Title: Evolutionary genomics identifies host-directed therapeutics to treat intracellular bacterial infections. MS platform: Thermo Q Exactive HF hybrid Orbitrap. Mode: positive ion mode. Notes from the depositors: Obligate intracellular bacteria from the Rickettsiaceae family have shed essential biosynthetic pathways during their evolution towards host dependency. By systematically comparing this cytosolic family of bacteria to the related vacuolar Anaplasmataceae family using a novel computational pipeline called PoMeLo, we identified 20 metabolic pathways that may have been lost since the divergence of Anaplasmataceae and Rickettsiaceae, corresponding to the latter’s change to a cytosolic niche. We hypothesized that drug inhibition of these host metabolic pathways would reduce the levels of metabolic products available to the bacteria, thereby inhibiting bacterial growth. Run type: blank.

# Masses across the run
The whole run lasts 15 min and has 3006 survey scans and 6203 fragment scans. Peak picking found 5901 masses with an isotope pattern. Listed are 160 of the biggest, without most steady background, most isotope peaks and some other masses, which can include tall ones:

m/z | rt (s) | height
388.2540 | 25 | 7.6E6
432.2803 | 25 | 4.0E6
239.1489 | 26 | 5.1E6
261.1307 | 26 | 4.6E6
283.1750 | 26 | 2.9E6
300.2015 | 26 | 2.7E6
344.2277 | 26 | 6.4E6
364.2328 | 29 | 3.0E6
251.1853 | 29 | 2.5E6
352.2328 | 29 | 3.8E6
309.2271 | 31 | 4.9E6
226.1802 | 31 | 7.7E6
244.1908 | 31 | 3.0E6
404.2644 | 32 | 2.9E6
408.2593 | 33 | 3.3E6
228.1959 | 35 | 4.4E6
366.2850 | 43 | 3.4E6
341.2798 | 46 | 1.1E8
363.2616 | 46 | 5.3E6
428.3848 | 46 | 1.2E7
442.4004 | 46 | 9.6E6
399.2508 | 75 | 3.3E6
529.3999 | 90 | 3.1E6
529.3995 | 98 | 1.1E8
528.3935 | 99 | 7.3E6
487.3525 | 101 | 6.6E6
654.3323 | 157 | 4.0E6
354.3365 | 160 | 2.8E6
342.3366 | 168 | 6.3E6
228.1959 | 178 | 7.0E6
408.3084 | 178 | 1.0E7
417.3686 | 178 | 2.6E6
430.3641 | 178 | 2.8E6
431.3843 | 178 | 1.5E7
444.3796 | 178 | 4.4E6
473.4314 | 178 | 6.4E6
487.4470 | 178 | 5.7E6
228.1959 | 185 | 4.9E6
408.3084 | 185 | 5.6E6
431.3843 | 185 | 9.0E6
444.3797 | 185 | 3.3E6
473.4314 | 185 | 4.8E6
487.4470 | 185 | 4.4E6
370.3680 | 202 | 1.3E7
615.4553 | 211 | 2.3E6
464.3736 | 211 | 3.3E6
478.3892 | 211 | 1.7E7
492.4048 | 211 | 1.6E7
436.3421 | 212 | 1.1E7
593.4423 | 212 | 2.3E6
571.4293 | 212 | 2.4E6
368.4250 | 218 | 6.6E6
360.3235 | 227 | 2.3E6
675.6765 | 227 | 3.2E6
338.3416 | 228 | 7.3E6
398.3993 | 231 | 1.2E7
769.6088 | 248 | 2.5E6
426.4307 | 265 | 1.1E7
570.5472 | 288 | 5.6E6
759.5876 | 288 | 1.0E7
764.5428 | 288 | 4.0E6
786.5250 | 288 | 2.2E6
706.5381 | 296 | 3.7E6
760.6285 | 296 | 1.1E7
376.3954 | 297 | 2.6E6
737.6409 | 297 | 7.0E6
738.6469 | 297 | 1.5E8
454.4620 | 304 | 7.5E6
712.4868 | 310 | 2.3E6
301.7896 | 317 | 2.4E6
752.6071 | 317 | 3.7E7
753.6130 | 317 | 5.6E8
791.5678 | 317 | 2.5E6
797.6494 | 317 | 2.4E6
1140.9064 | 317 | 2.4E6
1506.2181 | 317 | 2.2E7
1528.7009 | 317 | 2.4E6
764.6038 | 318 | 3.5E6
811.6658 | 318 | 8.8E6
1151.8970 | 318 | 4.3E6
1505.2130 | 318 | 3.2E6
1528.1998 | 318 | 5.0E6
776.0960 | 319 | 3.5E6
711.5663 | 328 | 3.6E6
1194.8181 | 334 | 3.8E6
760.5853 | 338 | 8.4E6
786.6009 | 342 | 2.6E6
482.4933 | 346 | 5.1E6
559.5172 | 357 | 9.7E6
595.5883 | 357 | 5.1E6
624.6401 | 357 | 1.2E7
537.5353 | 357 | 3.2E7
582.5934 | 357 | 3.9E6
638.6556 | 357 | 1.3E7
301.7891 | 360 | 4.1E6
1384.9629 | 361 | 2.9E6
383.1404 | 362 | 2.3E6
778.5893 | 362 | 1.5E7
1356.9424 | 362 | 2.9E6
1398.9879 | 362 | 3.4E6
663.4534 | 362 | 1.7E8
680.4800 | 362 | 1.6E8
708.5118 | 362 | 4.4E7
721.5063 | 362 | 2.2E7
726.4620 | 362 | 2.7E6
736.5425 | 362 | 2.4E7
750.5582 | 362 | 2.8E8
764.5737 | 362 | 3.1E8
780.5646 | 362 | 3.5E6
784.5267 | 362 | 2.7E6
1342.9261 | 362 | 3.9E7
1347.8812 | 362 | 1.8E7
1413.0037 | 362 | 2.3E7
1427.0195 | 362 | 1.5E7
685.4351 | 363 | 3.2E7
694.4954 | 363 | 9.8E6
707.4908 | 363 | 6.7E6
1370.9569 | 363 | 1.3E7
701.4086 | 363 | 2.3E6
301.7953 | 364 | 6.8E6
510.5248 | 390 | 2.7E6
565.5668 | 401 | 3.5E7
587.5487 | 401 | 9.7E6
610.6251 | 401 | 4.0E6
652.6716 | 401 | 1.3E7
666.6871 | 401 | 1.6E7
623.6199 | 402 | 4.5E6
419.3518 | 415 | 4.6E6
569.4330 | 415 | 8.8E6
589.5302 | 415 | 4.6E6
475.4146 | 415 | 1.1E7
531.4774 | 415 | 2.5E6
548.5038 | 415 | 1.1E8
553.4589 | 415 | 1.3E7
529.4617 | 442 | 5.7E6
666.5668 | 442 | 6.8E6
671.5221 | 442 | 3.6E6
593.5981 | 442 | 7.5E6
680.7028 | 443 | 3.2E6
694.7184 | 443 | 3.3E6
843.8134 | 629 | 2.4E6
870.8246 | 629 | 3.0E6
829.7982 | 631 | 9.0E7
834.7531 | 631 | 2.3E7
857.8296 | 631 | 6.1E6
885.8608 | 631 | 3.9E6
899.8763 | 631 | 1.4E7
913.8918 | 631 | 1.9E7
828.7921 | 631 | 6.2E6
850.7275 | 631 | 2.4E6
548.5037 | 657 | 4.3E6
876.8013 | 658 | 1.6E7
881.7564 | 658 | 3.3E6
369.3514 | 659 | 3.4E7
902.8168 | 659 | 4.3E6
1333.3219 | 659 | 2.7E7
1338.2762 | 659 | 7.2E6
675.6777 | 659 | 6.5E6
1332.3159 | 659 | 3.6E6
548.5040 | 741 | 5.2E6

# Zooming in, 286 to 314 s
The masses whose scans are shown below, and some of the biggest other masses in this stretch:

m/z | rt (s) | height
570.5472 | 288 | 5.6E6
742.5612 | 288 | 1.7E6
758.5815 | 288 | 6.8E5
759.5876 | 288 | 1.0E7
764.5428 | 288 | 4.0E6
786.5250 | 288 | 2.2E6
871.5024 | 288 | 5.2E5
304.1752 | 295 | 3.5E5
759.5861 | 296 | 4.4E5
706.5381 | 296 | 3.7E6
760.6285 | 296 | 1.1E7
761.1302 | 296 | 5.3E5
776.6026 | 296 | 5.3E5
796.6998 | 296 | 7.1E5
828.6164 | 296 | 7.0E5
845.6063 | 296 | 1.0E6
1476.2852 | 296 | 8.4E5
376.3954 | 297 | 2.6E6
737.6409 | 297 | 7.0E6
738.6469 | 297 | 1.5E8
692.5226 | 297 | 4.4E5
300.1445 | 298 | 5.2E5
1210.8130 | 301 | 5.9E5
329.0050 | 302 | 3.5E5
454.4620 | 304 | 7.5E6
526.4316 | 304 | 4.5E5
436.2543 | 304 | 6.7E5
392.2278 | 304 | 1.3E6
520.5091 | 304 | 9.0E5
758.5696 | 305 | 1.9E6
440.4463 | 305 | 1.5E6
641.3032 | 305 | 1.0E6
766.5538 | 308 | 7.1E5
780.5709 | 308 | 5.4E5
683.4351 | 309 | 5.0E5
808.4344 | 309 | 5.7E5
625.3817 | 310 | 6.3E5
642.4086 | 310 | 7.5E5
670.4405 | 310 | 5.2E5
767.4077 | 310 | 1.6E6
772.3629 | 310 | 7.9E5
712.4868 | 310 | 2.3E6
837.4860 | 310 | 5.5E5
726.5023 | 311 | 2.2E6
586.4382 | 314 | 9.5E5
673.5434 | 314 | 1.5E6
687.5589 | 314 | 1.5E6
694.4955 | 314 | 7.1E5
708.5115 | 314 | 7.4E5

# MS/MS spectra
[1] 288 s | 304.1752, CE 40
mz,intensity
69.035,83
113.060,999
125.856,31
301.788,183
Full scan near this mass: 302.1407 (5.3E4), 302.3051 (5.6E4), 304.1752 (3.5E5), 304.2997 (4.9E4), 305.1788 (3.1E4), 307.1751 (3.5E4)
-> [M+NH4]+ of C14H22O6, probably C=C(C)C(=O)OCCOCCOCCOC(=O)C(=C)C. Class: Carboxylic acids and derivatives.
Ranked candidates for C14H22O6 [M+NH4]+:
  C=C(C)C(=O)OCCOCCOCCOC(=O)C(=C)C 0.70
  not listed 0.30
Fragment ions:
  69.035 C4H5O+ (piece *C(=O)C(=C)C)
  113.060 C6H9O2+ (piece *CCOC(=O)C(=C)C)

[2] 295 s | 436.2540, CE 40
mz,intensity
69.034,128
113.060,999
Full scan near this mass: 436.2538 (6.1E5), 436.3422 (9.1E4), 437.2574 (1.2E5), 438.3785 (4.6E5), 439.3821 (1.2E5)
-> Tentatively C=C(C)C(=O)OCCOCCOCCOCCOCCOCCOC(=O)C(=C)C (C20H34O9, [M+NH4]+). Class: Carboxylic acids and derivatives.
Ranked candidates for C20H34O9 [M+NH4]+:
  C=C(C)C(=O)OCCOCCOCCOCCOCCOCCOC(=O)C(=C)C 0.68
  not listed 0.32
Fragment ions:
  69.034 C4H5O+
  113.060 C6H9O2+

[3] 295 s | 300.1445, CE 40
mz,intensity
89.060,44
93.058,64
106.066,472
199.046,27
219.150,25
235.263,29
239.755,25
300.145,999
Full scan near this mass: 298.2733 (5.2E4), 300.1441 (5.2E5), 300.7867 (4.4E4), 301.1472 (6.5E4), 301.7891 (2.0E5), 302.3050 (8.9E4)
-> Formula candidates: C14H22NO6+ 0.65. Under C14H22NO6+: fragment formulas: 106.066 C7H8N+, 89.060 C4H9O2+.

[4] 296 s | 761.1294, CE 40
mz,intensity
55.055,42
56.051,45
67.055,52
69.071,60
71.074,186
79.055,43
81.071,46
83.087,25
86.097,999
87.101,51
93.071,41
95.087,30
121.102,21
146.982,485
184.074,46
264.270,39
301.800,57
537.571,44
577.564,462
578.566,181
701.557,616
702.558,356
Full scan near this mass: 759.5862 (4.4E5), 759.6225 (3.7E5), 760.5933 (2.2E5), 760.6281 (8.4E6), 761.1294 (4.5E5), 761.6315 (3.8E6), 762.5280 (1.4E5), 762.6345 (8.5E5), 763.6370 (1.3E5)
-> Small ions: 86.097 C5H12N+, 69.071 C5H9+.

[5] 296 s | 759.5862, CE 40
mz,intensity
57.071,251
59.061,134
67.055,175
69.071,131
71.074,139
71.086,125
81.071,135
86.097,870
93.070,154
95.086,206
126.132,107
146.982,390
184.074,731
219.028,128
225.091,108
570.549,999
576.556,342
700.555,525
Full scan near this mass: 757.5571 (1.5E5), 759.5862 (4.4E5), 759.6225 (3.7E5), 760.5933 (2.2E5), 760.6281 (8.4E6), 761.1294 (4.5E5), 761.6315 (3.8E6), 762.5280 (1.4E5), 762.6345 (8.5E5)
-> Small ions: 95.086 C7H11+, 93.070 C7H9+, 86.097 C5H12N+, 81.071 C6H9+, 69.071 C5H9+, 67.055 C5H7+, 59.061 C2H7N2+.

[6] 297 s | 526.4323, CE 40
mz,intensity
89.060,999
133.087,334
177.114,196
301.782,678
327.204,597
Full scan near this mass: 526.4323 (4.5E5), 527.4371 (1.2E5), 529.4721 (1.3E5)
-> Ion C27H60NO8+, likely [M+NH4]+ of C27H56O8; structure open. This scan alone may not settle the call.
Ranked candidates for C27H56O8 [M+NH4]+:
  CCCCCCCCCCCCCOCCOCCOCCOCCOCCOCCOCCO 0.21
  CCCCCCCCCCCC(C)OCCOCCOCCOCCOCCOCCOCCO (in silico) 0.05
  not listed 0.74
Fragment ions:
  327.204 C14H31O8+ (C13H29N lost)

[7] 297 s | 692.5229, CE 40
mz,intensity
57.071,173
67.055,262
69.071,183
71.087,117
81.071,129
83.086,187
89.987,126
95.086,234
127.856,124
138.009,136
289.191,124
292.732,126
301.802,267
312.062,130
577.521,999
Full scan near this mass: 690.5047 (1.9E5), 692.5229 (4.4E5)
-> Ion formula C37H75NO8P+; adduct and structure open. Class: Glycerophospholipids.
Fragment ions:
  57.071 C4H9+
  67.055 C5H7+
  69.071 C5H9+
  71.087 C5H11+
  81.071 C6H9+
  83.086 C6H11+
  95.086 C7H11+

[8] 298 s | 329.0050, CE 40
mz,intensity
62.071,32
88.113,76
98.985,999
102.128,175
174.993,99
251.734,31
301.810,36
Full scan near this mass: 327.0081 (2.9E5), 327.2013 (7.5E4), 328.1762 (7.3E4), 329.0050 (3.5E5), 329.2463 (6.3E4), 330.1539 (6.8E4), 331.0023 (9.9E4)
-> Tentative composition C9H19Cl3O4P+. What was isolated is the M+2 isotope of that ion.

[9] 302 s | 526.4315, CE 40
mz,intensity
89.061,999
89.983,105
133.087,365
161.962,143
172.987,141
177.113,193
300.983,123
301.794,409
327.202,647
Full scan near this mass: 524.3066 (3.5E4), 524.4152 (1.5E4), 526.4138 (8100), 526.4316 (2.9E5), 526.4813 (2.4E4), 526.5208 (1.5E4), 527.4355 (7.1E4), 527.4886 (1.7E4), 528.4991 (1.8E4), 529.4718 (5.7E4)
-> Ion C27H60NO8+, likely [M+NH4]+ of C27H56O8; structure open. Class: Organooxygen compounds.
Ranked candidates for C27H56O8 [M+NH4]+:
  CCCCCCCCCCCCCOCCOCCOCCOCCOCCOCCOCCO 0.26
  CCCCCCCCCCCC(C)OCCOCCOCCOCCOCCOCCOCCO (in silico) 0.06
  not listed 0.68

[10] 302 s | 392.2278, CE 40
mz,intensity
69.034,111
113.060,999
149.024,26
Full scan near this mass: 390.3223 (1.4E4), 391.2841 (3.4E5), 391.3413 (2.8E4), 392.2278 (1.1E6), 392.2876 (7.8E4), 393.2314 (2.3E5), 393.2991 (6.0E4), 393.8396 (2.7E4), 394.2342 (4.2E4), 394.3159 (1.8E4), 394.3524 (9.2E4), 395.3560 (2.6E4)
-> Tentatively C=C(C)C(=O)OCCOCCOCCOCCOCCOC(=O)C(=C)C or a related isomer (C18H30O8, [M+NH4]+).
Ranked candidates for C18H30O8 [M+NH4]+:
  C=C(C)C(=O)OCCOCCOCCOCCOCCOC(=O)C(=C)C 0.37
  not listed 0.63
Fragment ions:
  69.034 C4H5O+
  113.060 C6H9O2+

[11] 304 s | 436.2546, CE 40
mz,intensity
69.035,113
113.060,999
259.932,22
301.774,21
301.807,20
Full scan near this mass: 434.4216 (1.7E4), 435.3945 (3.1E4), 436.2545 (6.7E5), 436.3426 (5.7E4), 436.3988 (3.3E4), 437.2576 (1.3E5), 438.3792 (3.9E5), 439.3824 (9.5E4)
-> Tentatively C=C(C)C(=O)OCCOCCOCCOCCOCCOCCOC(=O)C(=C)C (C20H34O9, [M+NH4]+).
Ranked candidates for C20H34O9 [M+NH4]+:
  C=C(C)C(=O)OCCOCCOCCOCCOCCOCCOC(=O)C(=C)C 0.68
  not listed 0.32
Fragment ions:
  69.035 C4H5O+
  113.060 C6H9O2+

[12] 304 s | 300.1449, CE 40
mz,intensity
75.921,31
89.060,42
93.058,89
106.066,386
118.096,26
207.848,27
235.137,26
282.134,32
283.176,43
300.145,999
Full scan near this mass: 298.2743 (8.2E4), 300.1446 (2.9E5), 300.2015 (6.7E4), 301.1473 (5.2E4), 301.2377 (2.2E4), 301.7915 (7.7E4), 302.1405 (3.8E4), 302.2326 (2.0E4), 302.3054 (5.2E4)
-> Formula candidates: C14H22NO6+ 0.65. The first would be C14H21NO6 as [M+H]+. Under C14H22NO6+: fragments: 106.066 C7H8N+, 89.060 C4H9O2+.

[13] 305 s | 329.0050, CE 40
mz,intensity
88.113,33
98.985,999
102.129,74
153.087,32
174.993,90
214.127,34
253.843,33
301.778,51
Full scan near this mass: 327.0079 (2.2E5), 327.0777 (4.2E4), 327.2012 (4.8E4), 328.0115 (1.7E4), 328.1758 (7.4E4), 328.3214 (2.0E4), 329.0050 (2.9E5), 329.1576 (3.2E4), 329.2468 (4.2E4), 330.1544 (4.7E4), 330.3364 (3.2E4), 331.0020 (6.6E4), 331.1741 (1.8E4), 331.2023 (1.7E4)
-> Tentative composition C9H19Cl3O4P+. What was isolated is the M+2 isotope of that ion.

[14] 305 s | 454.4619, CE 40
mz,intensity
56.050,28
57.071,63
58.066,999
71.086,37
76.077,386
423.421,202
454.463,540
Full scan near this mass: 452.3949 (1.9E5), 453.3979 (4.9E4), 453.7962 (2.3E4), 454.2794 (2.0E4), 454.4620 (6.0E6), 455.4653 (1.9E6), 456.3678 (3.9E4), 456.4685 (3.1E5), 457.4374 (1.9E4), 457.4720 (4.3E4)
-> Ion C29H60NO2+, likely [M+H]+ of C29H59NO2; structure open. Class: Fatty Acyls.
Fragment ions:
  57.071 C4H9+
  58.066 C3H8N+
  76.077 C3H10NO+
  454.463 C29H60NO2+ precursor

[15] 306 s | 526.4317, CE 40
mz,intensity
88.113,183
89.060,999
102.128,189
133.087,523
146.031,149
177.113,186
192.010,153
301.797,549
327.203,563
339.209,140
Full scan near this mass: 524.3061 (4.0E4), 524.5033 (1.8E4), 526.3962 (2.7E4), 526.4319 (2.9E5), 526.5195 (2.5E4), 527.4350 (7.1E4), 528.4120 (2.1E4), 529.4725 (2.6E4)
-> Ion C27H60NO8+, likely [M+NH4]+ of C27H56O8; structure open.
Ranked candidates for C27H56O8 [M+NH4]+:
  CCCCCCCCCCCCCOCCOCCOCCOCCOCCOCCOCCO 0.26
  CCCCCCCCCCCC(C)OCCOCCOCCOCCOCCOCCOCCO (in silico) 0.06
  not listed 0.68
Fragment ions:
  327.203 C14H31O8+ (C13H29N lost)

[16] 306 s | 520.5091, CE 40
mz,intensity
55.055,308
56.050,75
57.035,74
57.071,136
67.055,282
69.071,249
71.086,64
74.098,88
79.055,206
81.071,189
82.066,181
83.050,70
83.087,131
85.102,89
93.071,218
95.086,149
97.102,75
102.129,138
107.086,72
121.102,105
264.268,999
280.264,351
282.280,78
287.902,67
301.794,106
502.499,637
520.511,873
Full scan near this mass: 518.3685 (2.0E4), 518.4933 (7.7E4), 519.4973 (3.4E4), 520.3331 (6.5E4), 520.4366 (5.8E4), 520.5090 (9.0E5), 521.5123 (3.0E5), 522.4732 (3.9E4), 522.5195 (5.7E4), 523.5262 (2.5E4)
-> Ion formula C34H66NO2+; adduct and structure open.
Fragment ions:
  55.055 C4H7+
  56.050 C3H6N+
  57.035 C3H5O+
  57.071 C4H9+
  67.055 C5H7+
  69.071 C5H9+
  71.086 C5H11+
  74.098 C4H12N+
  79.055 C6H7+
  81.071 C6H9+
  82.066 C5H8N+
  83.050 C5H7O+
  83.087 C6H11+
  85.102 C6H13+
  93.071 C7H9+
  95.086 C7H11+
  97.102 C7H13+
  102.129 C6H16N+
  107.086 C8H11+
  121.102 C9H13+
  520.511 C34H66NO2+ precursor

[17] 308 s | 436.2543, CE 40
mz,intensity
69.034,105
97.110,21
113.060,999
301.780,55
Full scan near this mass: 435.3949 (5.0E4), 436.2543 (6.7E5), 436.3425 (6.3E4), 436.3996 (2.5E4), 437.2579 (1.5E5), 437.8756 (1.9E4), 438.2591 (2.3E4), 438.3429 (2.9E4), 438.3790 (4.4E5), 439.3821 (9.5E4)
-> Tentatively C=C(C)C(=O)OCCOCCOCCOCCOCCOCCOC(=O)C(=C)C (C20H34O9, [M+NH4]+).
Ranked candidates for C20H34O9 [M+NH4]+:
  C=C(C)C(=O)OCCOCCOCCOCCOCCOCCOC(=O)C(=C)C 0.68
  not listed 0.32
Fragment ions:
  69.034 C4H5O+
  113.060 C6H9O2+

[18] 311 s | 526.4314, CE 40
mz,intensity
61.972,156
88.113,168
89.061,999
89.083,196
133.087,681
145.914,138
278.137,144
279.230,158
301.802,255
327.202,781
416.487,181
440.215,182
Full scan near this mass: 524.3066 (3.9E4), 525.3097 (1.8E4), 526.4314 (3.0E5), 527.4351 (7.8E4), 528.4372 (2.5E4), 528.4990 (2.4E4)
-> Ion C27H60NO8+, likely [M+NH4]+ of C27H56O8; structure open.

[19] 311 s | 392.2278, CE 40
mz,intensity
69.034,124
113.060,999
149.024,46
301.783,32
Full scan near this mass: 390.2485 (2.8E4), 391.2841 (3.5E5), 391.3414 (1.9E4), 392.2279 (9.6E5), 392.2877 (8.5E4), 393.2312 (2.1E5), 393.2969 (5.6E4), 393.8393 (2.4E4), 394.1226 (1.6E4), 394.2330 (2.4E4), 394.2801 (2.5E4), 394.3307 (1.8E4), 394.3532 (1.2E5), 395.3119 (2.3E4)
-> Tentatively C=C(C)C(=O)OCCOCCOCCOCCOCCOC(=O)C(=C)C (C18H30O8, [M+NH4]+).
Ranked candidates for C18H30O8 [M+NH4]+:
  C=C(C)C(=O)OCCOCCOCCOCCOCCOC(=O)C(=C)C 0.68
  not listed 0.32
Fragment ions:
  69.034 C4H5O+
  113.060 C6H9O2+
  149.024 C8H5O3+

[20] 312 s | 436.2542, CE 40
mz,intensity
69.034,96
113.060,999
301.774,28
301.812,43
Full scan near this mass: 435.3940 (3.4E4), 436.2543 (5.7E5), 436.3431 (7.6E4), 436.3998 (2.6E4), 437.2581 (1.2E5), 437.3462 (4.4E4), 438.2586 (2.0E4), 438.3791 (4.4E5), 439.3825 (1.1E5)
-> Tentatively C=C(C)C(=O)OCCOCCOCCOCCOCCOCCOC(=O)C(=C)C (C20H34O9, [M+NH4]+).
Ranked candidates for C20H34O9 [M+NH4]+:
  C=C(C)C(=O)OCCOCCOCCOCCOCCOCCOC(=O)C(=C)C 0.68
  not listed 0.32
Fragment ions:
  69.034 C4H5O+
  113.060 C6H9O2+

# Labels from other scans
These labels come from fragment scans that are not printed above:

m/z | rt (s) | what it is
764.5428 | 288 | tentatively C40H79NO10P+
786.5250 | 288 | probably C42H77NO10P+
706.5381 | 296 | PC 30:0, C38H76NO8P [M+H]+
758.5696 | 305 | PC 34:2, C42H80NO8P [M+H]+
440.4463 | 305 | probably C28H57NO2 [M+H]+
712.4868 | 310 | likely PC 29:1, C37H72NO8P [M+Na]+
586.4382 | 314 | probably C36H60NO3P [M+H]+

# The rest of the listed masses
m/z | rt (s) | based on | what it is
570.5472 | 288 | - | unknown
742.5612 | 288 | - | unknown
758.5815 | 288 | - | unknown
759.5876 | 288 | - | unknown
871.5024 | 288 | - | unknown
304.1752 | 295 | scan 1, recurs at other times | likely C=C(C)C(=O)OCCOCCOCCOC(=O)C(=C)C, C14H22O6 [M+NH4]+, usually a lab contaminant (perhaps background, or a peak's tail)
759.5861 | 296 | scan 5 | unknown
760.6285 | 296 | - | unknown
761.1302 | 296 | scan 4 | unknown
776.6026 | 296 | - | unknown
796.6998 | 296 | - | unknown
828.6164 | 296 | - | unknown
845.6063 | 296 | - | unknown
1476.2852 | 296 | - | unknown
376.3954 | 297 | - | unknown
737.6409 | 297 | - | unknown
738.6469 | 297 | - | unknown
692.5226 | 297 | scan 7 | C37H75NO8P+
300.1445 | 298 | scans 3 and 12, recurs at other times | unknown (perhaps background, or a peak's tail)
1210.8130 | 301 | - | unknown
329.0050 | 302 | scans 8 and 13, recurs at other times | perhaps an isotope peak of C9H19Cl3O4P+ (perhaps background, or a peak's tail)
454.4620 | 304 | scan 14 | probably C29H59NO2 [M+H]+
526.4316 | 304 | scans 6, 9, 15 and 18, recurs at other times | probably C27H56O8 [M+NH4]+ (perhaps background, or a peak's tail)
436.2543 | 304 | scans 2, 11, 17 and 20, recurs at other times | tentatively C=C(C)C(=O)OCCOCCOCCOCCOCCOCCOC(=O)C(=C)C, C20H34O9 [M+NH4]+, usually a lab contaminant (perhaps background, or a peak's tail)
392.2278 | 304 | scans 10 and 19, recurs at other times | tentatively C=C(C)C(=O)OCCOCCOCCOCCOCCOC(=O)C(=C)C or an isomer, C18H30O8 [M+NH4]+, usually a lab contaminant (perhaps background, or a peak's tail)
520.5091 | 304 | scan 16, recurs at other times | C34H66NO2+ (perhaps background, or a peak's tail)
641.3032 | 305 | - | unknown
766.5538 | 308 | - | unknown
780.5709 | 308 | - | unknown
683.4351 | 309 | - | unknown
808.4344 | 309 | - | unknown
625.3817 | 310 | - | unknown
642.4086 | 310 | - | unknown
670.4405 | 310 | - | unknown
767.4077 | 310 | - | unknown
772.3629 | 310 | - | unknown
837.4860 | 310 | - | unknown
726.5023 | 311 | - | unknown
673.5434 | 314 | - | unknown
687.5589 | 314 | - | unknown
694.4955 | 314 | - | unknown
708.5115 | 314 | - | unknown